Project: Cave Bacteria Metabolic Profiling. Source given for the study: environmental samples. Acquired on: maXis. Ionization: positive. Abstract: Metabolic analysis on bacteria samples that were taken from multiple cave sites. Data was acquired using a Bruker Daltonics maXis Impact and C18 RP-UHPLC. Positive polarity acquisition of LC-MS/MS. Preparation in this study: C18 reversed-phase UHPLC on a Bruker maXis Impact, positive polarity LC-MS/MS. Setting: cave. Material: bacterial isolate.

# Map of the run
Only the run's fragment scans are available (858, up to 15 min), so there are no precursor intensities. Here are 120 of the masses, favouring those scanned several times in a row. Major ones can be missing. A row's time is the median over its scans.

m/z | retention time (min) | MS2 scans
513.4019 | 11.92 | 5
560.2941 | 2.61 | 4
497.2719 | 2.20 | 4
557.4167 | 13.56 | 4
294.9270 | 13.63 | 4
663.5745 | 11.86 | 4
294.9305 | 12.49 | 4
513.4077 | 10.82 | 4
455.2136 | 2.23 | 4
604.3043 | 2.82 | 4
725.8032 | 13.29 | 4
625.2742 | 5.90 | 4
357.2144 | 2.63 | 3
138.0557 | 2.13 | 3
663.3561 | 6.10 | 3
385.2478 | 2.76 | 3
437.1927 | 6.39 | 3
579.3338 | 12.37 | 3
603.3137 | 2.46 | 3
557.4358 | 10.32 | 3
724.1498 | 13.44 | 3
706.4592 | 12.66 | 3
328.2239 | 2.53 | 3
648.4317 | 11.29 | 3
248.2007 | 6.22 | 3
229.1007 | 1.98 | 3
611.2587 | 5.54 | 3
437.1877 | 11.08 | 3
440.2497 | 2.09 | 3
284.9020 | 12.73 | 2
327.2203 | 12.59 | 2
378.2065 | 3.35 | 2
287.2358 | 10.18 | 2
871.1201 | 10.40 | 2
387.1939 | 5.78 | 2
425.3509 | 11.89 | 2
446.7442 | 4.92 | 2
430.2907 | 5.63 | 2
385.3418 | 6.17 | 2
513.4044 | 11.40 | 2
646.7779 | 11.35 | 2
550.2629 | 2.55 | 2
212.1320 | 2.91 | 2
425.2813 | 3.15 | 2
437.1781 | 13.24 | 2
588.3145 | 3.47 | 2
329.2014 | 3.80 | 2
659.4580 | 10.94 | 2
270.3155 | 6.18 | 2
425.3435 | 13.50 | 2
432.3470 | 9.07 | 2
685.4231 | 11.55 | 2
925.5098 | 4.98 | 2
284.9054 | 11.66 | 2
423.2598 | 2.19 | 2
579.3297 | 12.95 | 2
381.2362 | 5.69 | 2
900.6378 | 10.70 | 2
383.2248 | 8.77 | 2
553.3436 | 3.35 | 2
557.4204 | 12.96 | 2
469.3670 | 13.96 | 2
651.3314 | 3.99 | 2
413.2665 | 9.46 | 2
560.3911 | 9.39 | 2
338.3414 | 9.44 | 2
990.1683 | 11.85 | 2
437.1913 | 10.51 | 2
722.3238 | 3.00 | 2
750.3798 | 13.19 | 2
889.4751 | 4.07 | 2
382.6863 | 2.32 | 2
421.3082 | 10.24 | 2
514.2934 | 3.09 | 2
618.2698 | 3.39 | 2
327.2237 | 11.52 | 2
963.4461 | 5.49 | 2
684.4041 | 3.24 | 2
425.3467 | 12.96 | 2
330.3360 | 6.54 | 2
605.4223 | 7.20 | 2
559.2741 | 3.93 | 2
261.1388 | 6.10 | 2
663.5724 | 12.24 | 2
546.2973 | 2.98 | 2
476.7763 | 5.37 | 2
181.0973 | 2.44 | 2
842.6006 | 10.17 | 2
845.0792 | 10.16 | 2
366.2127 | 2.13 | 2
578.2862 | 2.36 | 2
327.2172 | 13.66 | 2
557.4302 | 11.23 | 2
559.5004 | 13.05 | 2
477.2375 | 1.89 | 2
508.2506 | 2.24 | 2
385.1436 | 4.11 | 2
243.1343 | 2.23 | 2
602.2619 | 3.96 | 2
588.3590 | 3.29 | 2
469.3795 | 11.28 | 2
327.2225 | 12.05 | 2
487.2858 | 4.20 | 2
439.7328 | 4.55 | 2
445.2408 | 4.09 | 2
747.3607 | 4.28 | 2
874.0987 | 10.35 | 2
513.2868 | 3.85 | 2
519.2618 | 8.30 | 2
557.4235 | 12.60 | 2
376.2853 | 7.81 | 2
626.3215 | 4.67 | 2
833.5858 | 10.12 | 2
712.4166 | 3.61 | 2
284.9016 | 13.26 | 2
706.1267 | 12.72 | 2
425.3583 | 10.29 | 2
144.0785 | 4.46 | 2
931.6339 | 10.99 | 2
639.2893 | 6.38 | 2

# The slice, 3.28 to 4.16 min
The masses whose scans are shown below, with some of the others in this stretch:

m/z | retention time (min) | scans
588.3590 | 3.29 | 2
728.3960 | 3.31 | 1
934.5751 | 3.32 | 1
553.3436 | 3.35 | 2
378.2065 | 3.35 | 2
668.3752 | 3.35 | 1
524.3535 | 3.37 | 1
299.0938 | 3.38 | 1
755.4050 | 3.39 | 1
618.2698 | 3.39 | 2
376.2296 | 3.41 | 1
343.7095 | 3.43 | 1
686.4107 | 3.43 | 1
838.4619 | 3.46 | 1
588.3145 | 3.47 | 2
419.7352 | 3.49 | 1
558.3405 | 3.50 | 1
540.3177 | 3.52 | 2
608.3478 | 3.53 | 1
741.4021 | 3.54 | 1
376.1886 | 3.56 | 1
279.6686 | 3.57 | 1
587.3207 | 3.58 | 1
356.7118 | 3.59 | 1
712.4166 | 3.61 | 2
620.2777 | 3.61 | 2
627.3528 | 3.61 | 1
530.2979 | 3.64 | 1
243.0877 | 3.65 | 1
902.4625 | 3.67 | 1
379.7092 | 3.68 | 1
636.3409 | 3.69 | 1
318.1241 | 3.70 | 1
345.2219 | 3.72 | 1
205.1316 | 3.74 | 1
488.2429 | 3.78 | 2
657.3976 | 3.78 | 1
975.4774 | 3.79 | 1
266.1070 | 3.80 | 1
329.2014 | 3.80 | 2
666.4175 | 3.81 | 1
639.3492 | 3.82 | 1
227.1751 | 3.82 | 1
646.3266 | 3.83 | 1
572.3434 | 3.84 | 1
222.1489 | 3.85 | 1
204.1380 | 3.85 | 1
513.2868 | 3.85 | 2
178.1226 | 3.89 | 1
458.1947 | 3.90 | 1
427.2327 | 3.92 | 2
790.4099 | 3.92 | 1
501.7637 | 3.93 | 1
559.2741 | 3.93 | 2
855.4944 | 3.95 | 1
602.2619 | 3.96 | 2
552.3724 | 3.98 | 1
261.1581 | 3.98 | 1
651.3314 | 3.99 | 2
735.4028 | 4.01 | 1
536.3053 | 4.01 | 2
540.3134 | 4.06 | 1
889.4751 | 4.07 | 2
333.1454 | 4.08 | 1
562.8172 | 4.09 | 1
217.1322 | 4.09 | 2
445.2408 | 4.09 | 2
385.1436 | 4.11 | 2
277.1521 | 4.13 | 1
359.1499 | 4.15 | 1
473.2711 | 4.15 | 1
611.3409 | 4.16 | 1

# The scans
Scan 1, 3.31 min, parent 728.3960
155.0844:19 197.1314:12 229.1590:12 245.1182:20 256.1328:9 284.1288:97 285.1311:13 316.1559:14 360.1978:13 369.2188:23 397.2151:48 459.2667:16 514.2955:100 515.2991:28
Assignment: Unknown.

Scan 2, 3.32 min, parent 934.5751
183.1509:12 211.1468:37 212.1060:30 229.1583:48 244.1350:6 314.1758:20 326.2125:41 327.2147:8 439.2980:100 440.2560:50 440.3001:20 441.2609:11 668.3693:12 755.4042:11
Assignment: Tentatively decaethylene glycol, OCCOCCOCCOCCOCCOCCOCCOCCOCCOCCO (C20H42O11, [2M+NH4]+). Another ion of the same compound would help confirm this. (p = 0.66).
Assigned peaks: 211.1468: C16H19+; 212.1060: C14H14NO+; 229.1583: C16H21O+; 244.1350: C15H18NO2+; 314.1758: C19H24NO3+; 326.2125: C21H28NO2+; 439.2980: C32H39O+

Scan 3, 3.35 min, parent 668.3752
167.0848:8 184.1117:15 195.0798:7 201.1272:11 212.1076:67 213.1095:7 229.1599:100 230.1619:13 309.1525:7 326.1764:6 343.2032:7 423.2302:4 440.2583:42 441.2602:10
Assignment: Ranked ion formulas (unconfirmed): C33H54N3O11+, score 0.31.

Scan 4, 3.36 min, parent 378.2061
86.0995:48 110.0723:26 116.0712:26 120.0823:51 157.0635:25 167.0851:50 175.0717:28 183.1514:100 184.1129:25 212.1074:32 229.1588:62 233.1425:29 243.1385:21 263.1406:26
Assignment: Ion formula probably C19H28N3O5+. This spectrum alone may not be enough to confirm it. (p = 0.54).
Ranked candidates for C19H27N3O5 [M+H]+: Tyr-Pro-Val, CC(C)C(NC(=O)C1CCCN1C(=O)C(N)Cc1ccc(O)cc1)C(=O)O 0.33; not listed 0.67
Assigned peaks: 110.0723: C5H8N3+; 116.0712: C5H10NO2+; 120.0823: C8H10N+; 167.0851: C13H11+; 175.0717: C6H11N2O4+; 183.1514: C10H19N2O+ (C9H9NO4 lost); 184.1129: C13H14N+ (C6H14N2O5 lost); 212.1074: C14H14NO+ (C5H14N2O4 lost); 229.1588: C16H21O+ (C3H7N3O4 lost); 243.1385: C16H19O2+ (C3H9N3O3 lost); 263.1406: C14H19N2O3+ (C5H9NO2 lost)

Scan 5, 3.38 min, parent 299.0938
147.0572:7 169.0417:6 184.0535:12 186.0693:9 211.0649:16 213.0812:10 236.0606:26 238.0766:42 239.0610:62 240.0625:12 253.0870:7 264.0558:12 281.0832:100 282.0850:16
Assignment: Precursor loses H2O to 281.0832, H2O + NH3 to 264.0558.

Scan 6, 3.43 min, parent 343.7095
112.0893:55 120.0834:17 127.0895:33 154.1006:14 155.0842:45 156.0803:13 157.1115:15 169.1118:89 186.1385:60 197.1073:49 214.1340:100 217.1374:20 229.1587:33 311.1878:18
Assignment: Unassigned.

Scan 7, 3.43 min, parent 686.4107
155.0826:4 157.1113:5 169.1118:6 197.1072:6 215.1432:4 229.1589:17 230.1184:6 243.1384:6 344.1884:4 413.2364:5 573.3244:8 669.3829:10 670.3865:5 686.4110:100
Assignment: Precursor loses NH3 to 669.3829.

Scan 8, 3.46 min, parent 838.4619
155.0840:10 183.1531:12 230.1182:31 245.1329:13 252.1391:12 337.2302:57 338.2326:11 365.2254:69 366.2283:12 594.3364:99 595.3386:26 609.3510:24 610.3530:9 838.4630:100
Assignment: C38H64N9O12+; most likely C38H63N9O12 as [M+H]+. No structure assigned. A better scan would help confirm this. (p = 0.78).
Assigned peaks: 155.0840: C12H11+; 838.4630: precursor

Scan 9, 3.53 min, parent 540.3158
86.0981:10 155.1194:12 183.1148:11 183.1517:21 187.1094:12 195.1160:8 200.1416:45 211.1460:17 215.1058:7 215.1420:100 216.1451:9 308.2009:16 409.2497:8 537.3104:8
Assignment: Ion formula probably C29H42N5O5+. Another ion of the same compound would help confirm this. (p = 0.81).
Assigned peaks: 86.0981: C5H12N+; 155.1194: C8H15N2O+; 187.1094: C8H15N2O3+; 195.1160: C15H15+; 215.1058: C14H15O2+; 215.1420: C15H19O+; 308.2009: C21H26NO+

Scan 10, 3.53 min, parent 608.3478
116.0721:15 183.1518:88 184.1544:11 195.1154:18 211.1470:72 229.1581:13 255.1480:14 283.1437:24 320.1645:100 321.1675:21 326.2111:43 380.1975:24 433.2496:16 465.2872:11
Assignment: C28H46N7O8+; most likely C28H45N7O8 as [M+H]+. No structure assigned. (p = 0.86).
Assigned peaks: 116.0721: C5H10NO2+; 195.1154: C15H15+; 211.1470: C16H19+; 229.1581: C16H21O+; 283.1437: C17H19N2O2+

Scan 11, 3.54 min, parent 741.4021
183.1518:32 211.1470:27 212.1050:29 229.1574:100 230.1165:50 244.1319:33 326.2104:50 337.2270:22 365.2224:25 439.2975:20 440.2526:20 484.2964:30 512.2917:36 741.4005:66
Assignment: C36H53N8O9+; most likely C36H52N8O9 as [M+H]+. No structure assigned. (p = 0.93).
Ranked candidates for C36H52N8O9 [M+H]+: CCC(C)C(NC(=O)C1CCCN1C(=O)CNC(=O)C1CCCN1C(=O)C(N)Cc1ccccc1)C(=O)N1CCCC1C(=O)NC(CC(N)=O)C(=O)O 0.35; not listed 0.65
Assigned peaks: 211.1470: C16H19+; 741.4005: precursor

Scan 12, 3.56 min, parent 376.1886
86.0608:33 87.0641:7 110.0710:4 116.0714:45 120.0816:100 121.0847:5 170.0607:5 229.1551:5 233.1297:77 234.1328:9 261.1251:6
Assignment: C19H26N3O5+; most likely C19H25N3O5 as [M+H]+. No structure assigned. (p = 0.94). Likely class: Carboxylic acids and derivatives.
Assigned peaks: 86.0608: C4H8NO+; 110.0710: C5H8N3+; 116.0714: C5H10NO2+; 120.0816: C8H10N+; 170.0607: C11H8NO+; 229.1551: C11H21N2O3+ (C8H5NO2 lost); 233.1297: C13H17N2O2+ (C6H9NO3 lost); 261.1251: C14H17N2O3+ (C5H9NO2 lost)

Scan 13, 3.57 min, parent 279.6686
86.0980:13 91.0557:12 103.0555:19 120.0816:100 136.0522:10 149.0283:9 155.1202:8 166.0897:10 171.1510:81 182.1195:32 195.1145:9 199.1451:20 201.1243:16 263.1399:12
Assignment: Unassigned.

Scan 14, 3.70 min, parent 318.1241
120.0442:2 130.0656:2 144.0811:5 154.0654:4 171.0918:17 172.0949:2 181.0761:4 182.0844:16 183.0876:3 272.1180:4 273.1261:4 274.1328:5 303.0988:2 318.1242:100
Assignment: Composition C19H16N3O2+; not identified further. (p = 0.95).
Assigned peaks: 120.0442: C7H6NO+ (C12H10N2O lost); 130.0656: C9H8N+ (C10H8N2O2 lost); 144.0811: C10H10N+ (C9H6N2O2 lost); 154.0654: C11H8N+ (C8H8N2O2 lost); 171.0918: C11H11N2+ (C8H5NO2 lost); 181.0761: C12H9N2+ (C7H7NO2 lost); 272.1180: C18H14N3+ (CH2O2 lost); 274.1328: C18H16N3+ (CO2 lost); 318.1242: precursor

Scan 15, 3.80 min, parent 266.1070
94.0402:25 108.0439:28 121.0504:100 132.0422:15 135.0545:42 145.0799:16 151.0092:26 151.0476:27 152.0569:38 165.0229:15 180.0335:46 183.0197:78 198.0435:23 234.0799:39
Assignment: C11H16N5OS+; most likely C11H15N5OS as [M+H]+. No structure assigned. (p = 0.82).
Ranked candidates for C11H15N5OS [M+H]+: CC(C)=CCNc1nc(S(C)=O)nc2nc[nH]c12 (in silico) 0.20; not listed 0.80
Assigned peaks: 94.0402: C4H4N3+ (C7H12N2OS lost); 108.0439: C6H6NO+ (C5H10N4S lost); 121.0504: C5H5N4+ (C6H11NOS lost); 135.0545: C7H7N2O+ (C4H9N3S lost); 145.0799: C6H13N2S+ (C5H3N3O lost); 152.0569: C5H6N5O+ (C6H10S lost); 165.0229: C6H5N4S+ (C5H11NO lost); 180.0335: C6H6N5S+ (C5H10O lost); 198.0435: C6H8N5OS+ (C5H8 lost); 234.0799: C10H12N5S+ (CH4O lost)

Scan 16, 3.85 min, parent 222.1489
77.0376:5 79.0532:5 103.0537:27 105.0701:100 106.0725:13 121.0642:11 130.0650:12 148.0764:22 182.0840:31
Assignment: Composition C13H20NO2+; not identified further. (p = 0.97).
Assigned peaks: 77.0376: C6H5+ (C7H15NO2 lost); 79.0532: C6H7+ (C7H13NO2 lost); 103.0537: C8H7+ (C5H13NO2 lost); 105.0701: C8H9+ (C5H11NO2 lost); 121.0642: C8H9O+ (C5H11NO lost); 148.0764: C9H10NO+ (C4H10O lost)

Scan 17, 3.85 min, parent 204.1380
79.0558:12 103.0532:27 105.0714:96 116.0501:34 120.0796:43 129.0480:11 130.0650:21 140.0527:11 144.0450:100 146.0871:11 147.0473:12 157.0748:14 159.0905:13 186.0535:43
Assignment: C13H18NO+; most likely C13H17NO as [M+H]+. No structure assigned. Some main peaks are unassigned, so the spectrum may be mixed.

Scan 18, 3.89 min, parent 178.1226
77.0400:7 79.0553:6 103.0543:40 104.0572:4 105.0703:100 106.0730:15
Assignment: Composition C11H16NO+; not identified further. (p = 1.00).
Assigned peaks: 77.0400: C6H5+ (C5H11NO lost); 79.0553: C6H7+ (C5H9NO lost); 103.0543: C8H7+ (C3H9NO lost); 105.0703: C8H9+ (C3H7NO lost)

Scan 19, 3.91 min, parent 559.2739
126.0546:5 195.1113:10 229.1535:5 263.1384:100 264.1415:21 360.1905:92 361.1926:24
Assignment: C28H39N4O8+; most likely C28H38N4O8 as [M+H]+. No structure assigned. (p = 0.98).
Ranked candidates for C28H38N4O8 [M+H]+: CC(C)C(NC(=O)CCC(=O)O)C(=O)N1CCCC1C(=O)N1CCCC1C(=O)NC(Cc1ccccc1)C(=O)O (in silico) 0.14; not listed 0.86
Assigned peaks: 126.0546: C6H8NO2+; 195.1113: C10H15N2O2+; 229.1535: C11H21N2O3+; 263.1384: C14H19N2O3+; 360.1905: C19H26N3O4+ (C9H13NO4 lost)

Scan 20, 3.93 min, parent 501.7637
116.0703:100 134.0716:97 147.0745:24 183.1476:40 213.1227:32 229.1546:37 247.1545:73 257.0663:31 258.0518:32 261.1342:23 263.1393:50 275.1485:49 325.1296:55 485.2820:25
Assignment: Fragments with one fitting formula: 116.0703 C5H10NO2+.

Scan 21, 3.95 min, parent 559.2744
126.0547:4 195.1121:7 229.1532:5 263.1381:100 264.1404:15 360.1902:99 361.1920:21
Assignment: C28H39N4O8+; most likely C28H38N4O8 as [M+H]+. No structure assigned. (p = 0.99).
Ranked candidates for C28H38N4O8 [M+H]+: CC(C)C(NC(=O)CCC(=O)O)C(=O)N1CCCC1C(=O)N1CCCC1C(=O)NC(Cc1ccccc1)C(=O)O (in silico) 0.14; not listed 0.86
Assigned peaks: 126.0547: C6H8NO2+; 195.1121: C10H15N2O2+; 229.1532: C11H21N2O3+; 360.1902: C19H26N3O4+ (C9H13NO4 lost)

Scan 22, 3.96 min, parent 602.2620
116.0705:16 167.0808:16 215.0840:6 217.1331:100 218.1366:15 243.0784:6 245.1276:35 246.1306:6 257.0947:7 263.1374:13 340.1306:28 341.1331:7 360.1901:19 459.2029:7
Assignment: C29H40N5O7S+; most likely C29H39N5O7S as [M+H]+. No structure assigned. (p = 0.98).
Ranked candidates for C29H39N5O7S [M+H]+: CSCCC(NC(=O)C1CCC(=O)N1)C(=O)N1CCCC1C(=O)NC(Cc1ccccc1)C(=O)N1CCCC1C(=O)O (in silico) 0.22; not listed 0.78
Assigned peaks: 116.0705: C5H10NO2+; 167.0808: C8H11N2O2+; 217.1331: C13H17N2O+; 245.1276: C14H17N2O2+

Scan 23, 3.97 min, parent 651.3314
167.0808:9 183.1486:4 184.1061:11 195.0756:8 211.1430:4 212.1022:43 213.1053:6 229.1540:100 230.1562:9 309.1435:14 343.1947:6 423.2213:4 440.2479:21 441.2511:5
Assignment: C30H47N6O10+; most likely C30H46N6O10 as [M+H]+. No structure assigned. A better scan would help confirm this. (p = 0.87).
Assigned peaks: 167.0808: C8H11N2O2+; 183.1486: C10H19N2O+; 195.0756: C9H11N2O3+; 211.1430: C11H19N2O2+; 212.1022: C9H14N3O3+; 229.1540: C11H21N2O3+

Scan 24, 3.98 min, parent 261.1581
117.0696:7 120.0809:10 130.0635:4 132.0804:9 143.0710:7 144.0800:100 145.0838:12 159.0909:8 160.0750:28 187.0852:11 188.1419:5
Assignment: C15H21N2O2+; most likely C15H20N2O2 as [M+H]+. No structure assigned. (p = 0.94).
Assigned peaks: 117.0696: C9H9+ (C6H12N2O2 lost); 120.0809: C8H10N+ (C7H11NO2 lost); 130.0635: C9H8N+ (C6H13NO2 lost); 132.0804: C9H10N+ (C6H11NO2 lost); 144.0800: C10H10N+ (C5H11NO2 lost); 159.0909: C10H11N2+ (C5H10O2 lost); 160.0750: C10H10NO+ (C5H11NO lost); 187.0852: C11H11N2O+ (C4H10O lost); 188.1419: C13H18N+ (C2H3NO2 lost)

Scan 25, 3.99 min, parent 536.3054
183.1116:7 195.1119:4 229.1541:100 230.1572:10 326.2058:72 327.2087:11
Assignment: C26H42N5O7+; most likely C26H41N5O7 as [M+H]+. No structure assigned. (p = 1.00). Likely class: Polypeptides.
Ranked candidates for C26H41N5O7 [M+H]+: CCC(C)C(NC(=O)C1CCCN1C(=O)C1CCCN1C(=O)C(NC(=O)C1CCC(=O)N1)C(C)C)C(=O)O (in silico) 0.10; CC(C)CC(NC(=O)C1CCCN1C(=O)C1CCCN1C(=O)C(NC(=O)C1CCC(=O)N1)C(C)C)C(=O)O (in silico) 0.06; not listed 0.84
Assigned peaks: 195.1119: C10H15N2O2+; 229.1541: C11H21N2O3+

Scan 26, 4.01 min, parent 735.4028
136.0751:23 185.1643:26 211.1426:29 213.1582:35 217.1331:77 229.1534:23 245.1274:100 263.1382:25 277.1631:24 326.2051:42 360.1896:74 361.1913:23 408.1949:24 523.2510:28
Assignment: C39H55N6O8+; most likely C39H54N6O8 as [M+H]+. No structure assigned. A better scan would help confirm this. (p = 0.81).
Ranked candidates for C39H54N6O8 [M+H]+: CC(C)CC(N)C(=O)NC(C(=O)NC(Cc1ccc(O)cc1)C(=O)N1CCCC1C(=O)NC(Cc1ccccc1)C(=O)N1CCCC1C(=O)O)C(C)C 0.31; not listed 0.69
Assigned peaks: 136.0751: C8H10NO+; 185.1643: C10H21N2O+; 217.1331: C13H17N2O+; 229.1534: C11H21N2O3+

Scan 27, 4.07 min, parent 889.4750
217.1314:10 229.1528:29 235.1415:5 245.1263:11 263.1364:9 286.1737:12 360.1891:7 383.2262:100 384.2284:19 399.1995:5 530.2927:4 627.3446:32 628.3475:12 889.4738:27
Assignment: Tentatively CCC(C)C(NC(=O)C1CCCN1C(=O)CNC(=O)C1CCCN1C(=O)C(Cc1ccccc1)NC(=O)C1CCCN1C(=O)C(Cc1ccc(O)cc1)NC(=O)C(N)C(C)C)C(=O)O or a related isomer (C46H64N8O10, [M+H]+). (p = 0.51). Likely class: Carboxylic acids and derivatives.
Ranked candidates for C46H64N8O10 [M+H]+: CCC(C)C(NC(=O)C1CCCN1C(=O)CNC(=O)C1CCCN1C(=O)C(Cc1ccccc1)NC(=O)C1CCCN1C(=O)C(Cc1ccc(O)cc1)NC(=O)C(N)C(C)C)C(=O)O 0.38; not listed 0.62

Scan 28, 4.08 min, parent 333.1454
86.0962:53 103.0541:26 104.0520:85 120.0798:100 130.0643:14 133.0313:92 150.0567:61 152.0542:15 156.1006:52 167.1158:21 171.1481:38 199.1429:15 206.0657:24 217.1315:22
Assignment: C14H25N2O5S+; most likely C14H24N2O5S as [M+H]+. No structure assigned. (p = 0.94). Likely class: Carboxylic acids and derivatives.
Assigned peaks: 86.0962: C5H12N+; 103.0541: C8H7+; 104.0520: C4H10NS+; 120.0798: C8H10N+; 130.0643: C9H8N+; 133.0313: C5H9O2S+; 156.1006: C8H14NO2+ (C6H11NO3S lost); 171.1481: C9H19N2O+ (C5H6O4S lost); 199.1429: C10H19N2O2+ (C4H6O3S lost); 206.0657: C11H12NOS+

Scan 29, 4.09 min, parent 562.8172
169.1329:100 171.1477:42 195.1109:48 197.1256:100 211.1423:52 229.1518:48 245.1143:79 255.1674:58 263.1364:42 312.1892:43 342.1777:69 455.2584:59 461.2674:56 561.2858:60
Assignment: Unassigned.

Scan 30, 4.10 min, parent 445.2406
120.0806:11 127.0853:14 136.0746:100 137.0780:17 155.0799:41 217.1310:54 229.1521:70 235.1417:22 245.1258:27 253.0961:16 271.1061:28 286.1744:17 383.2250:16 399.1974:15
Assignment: Precursor loses C2H6O to 399.1974.

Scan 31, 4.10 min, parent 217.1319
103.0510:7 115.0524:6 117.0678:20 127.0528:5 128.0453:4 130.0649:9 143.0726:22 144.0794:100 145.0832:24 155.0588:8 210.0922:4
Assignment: Tentatively C3:0 Tryptamine, CCC(=O)NCCc1c[nH]c2ccccc12 or a related isomer (C13H16N2O, [M+H]+). (p = 0.60). Likely class: Indoles and derivatives.
Ranked candidates for C13H16N2O [M+H]+: C3:0 Tryptamine, CCC(=O)NCCc1c[nH]c2ccccc12 0.18; 1-[2-(1H-indol-3-yl)ethylamino]propan-2-one, CC(=O)CNCCc1c[nH]c2ccccc12 0.12; Nb-Acetyl-Nb-methyltryptamine, CC(=O)N(C)CCc1c[nH]c2ccccc12 0.04; not listed 0.66
Assigned peaks: 127.0528: C10H7+ (C3H10N2O lost); 130.0649: C9H8N+ (C4H9NO lost); 144.0794: C10H10N+ (C3H7NO lost); 155.0588: C10H7N2+

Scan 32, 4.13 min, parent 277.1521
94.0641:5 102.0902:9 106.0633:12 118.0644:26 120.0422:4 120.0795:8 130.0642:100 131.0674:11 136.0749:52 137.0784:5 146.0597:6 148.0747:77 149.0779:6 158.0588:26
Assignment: C15H21N2O3+; most likely C15H20N2O3 as [M+H]+. No structure assigned. (p = 0.87).
Assigned peaks: 94.0641: C6H8N+ (C9H13NO3 lost); 102.0902: C5H12NO+ (C10H9NO2 lost); 118.0644: C8H8N+ (C7H13NO3 lost); 120.0795: C8H10N+ (C7H11NO3 lost); 130.0642: C9H8N+ (C6H13NO3 lost); 136.0749: C8H10NO+ (C7H11NO2 lost); 146.0597: C9H8NO+ (C6H13NO2 lost); 148.0747: C9H10NO+ (C6H11NO2 lost); 158.0588: C10H8NO+ (C5H13NO2 lost)

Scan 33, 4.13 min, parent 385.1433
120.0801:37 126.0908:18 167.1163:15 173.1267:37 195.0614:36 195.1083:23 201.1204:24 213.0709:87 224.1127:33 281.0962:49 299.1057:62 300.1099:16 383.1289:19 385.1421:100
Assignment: Ranked ion formulas (unconfirmed): C17H25N2O6S+, score 0.09.

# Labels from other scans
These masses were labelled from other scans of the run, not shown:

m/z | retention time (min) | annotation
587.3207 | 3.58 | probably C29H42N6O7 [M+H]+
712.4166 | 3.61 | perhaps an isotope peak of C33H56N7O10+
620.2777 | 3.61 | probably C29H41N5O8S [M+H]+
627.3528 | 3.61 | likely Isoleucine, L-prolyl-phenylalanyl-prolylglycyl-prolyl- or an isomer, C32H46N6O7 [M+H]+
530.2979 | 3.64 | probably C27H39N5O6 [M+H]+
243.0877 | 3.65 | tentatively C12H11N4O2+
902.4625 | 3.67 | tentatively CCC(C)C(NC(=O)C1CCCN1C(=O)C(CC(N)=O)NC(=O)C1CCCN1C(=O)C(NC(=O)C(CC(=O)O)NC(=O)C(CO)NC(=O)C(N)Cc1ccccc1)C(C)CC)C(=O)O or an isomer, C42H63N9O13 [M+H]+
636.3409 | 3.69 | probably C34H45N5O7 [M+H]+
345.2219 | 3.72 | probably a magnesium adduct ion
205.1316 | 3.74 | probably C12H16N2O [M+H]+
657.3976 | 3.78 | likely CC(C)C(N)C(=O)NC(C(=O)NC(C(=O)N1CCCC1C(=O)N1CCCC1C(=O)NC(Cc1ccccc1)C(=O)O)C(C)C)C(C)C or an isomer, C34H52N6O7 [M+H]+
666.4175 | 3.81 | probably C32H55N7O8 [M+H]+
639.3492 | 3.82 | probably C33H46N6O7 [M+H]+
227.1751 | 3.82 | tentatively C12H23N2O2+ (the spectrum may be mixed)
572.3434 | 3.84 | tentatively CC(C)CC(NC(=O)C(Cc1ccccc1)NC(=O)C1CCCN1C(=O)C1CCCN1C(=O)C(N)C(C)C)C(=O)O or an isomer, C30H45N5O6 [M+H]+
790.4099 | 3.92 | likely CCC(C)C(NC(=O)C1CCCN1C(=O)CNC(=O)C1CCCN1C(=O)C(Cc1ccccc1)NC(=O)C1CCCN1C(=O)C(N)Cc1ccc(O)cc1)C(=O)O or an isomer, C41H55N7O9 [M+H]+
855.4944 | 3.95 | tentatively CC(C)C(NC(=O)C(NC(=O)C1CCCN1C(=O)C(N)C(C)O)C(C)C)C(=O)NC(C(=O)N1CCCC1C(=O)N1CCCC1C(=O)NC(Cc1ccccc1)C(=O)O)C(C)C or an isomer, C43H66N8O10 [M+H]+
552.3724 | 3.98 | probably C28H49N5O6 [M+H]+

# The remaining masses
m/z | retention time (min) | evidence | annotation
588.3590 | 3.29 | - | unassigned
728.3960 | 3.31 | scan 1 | unassigned
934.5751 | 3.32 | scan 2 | tentatively decaethylene glycol, C20H42O11 [2M+NH4]+, usually a lab contaminant
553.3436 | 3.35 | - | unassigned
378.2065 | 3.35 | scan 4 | tentatively C19H28N3O5+
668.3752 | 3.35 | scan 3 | unassigned
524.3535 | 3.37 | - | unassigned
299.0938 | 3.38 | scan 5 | unassigned
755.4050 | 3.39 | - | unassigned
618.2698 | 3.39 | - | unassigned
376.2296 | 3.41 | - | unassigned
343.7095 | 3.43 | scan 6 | unassigned
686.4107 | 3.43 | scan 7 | unassigned
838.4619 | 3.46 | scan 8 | probably C38H63N9O12 [M+H]+
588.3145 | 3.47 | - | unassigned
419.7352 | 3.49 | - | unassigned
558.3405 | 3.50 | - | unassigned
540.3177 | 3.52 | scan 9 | tentatively C29H42N5O5+
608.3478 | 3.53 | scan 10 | probably C28H45N7O8 [M+H]+
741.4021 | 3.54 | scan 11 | probably C36H52N8O9 [M+H]+
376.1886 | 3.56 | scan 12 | probably C19H25N3O5 [M+H]+
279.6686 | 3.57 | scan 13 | unassigned
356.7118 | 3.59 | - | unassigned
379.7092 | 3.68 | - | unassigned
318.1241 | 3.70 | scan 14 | C19H16N3O2+
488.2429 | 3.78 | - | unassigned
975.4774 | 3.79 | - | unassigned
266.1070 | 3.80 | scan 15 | probably C11H15N5OS [M+H]+
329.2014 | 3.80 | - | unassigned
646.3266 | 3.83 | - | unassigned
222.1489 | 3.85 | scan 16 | C13H20NO2+
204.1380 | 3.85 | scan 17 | probably C13H17NO [M+H]+ (the spectrum may be mixed)
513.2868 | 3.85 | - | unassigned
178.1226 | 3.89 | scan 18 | C11H16NO+
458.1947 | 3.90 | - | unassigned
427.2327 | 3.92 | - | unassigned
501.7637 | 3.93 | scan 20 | unassigned
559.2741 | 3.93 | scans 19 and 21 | probably C28H38N4O8 [M+H]+
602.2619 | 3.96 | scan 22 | probably C29H39N5O7S [M+H]+
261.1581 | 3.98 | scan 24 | probably C15H20N2O2 [M+H]+
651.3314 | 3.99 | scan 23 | probably C30H46N6O10 [M+H]+
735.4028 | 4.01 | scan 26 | probably C39H54N6O8 [M+H]+
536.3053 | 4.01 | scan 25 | probably C26H41N5O7 [M+H]+
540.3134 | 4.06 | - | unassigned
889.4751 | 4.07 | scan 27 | tentatively CCC(C)C(NC(=O)C1CCCN1C(=O)CNC(=O)C1CCCN1C(=O)C(Cc1ccccc1)NC(=O)C1CCCN1C(=O)C(Cc1ccc(O)cc1)NC(=O)C(N)C(C)C)C(=O)O or an isomer, C46H64N8O10 [M+H]+
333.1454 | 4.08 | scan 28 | probably C14H24N2O5S [M+H]+
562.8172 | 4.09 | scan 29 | unassigned
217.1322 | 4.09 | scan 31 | tentatively C3:0 Tryptamine or an isomer, C13H16N2O [M+H]+
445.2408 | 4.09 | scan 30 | unassigned
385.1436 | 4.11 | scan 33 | unassigned
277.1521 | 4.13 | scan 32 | probably C15H20N2O3 [M+H]+
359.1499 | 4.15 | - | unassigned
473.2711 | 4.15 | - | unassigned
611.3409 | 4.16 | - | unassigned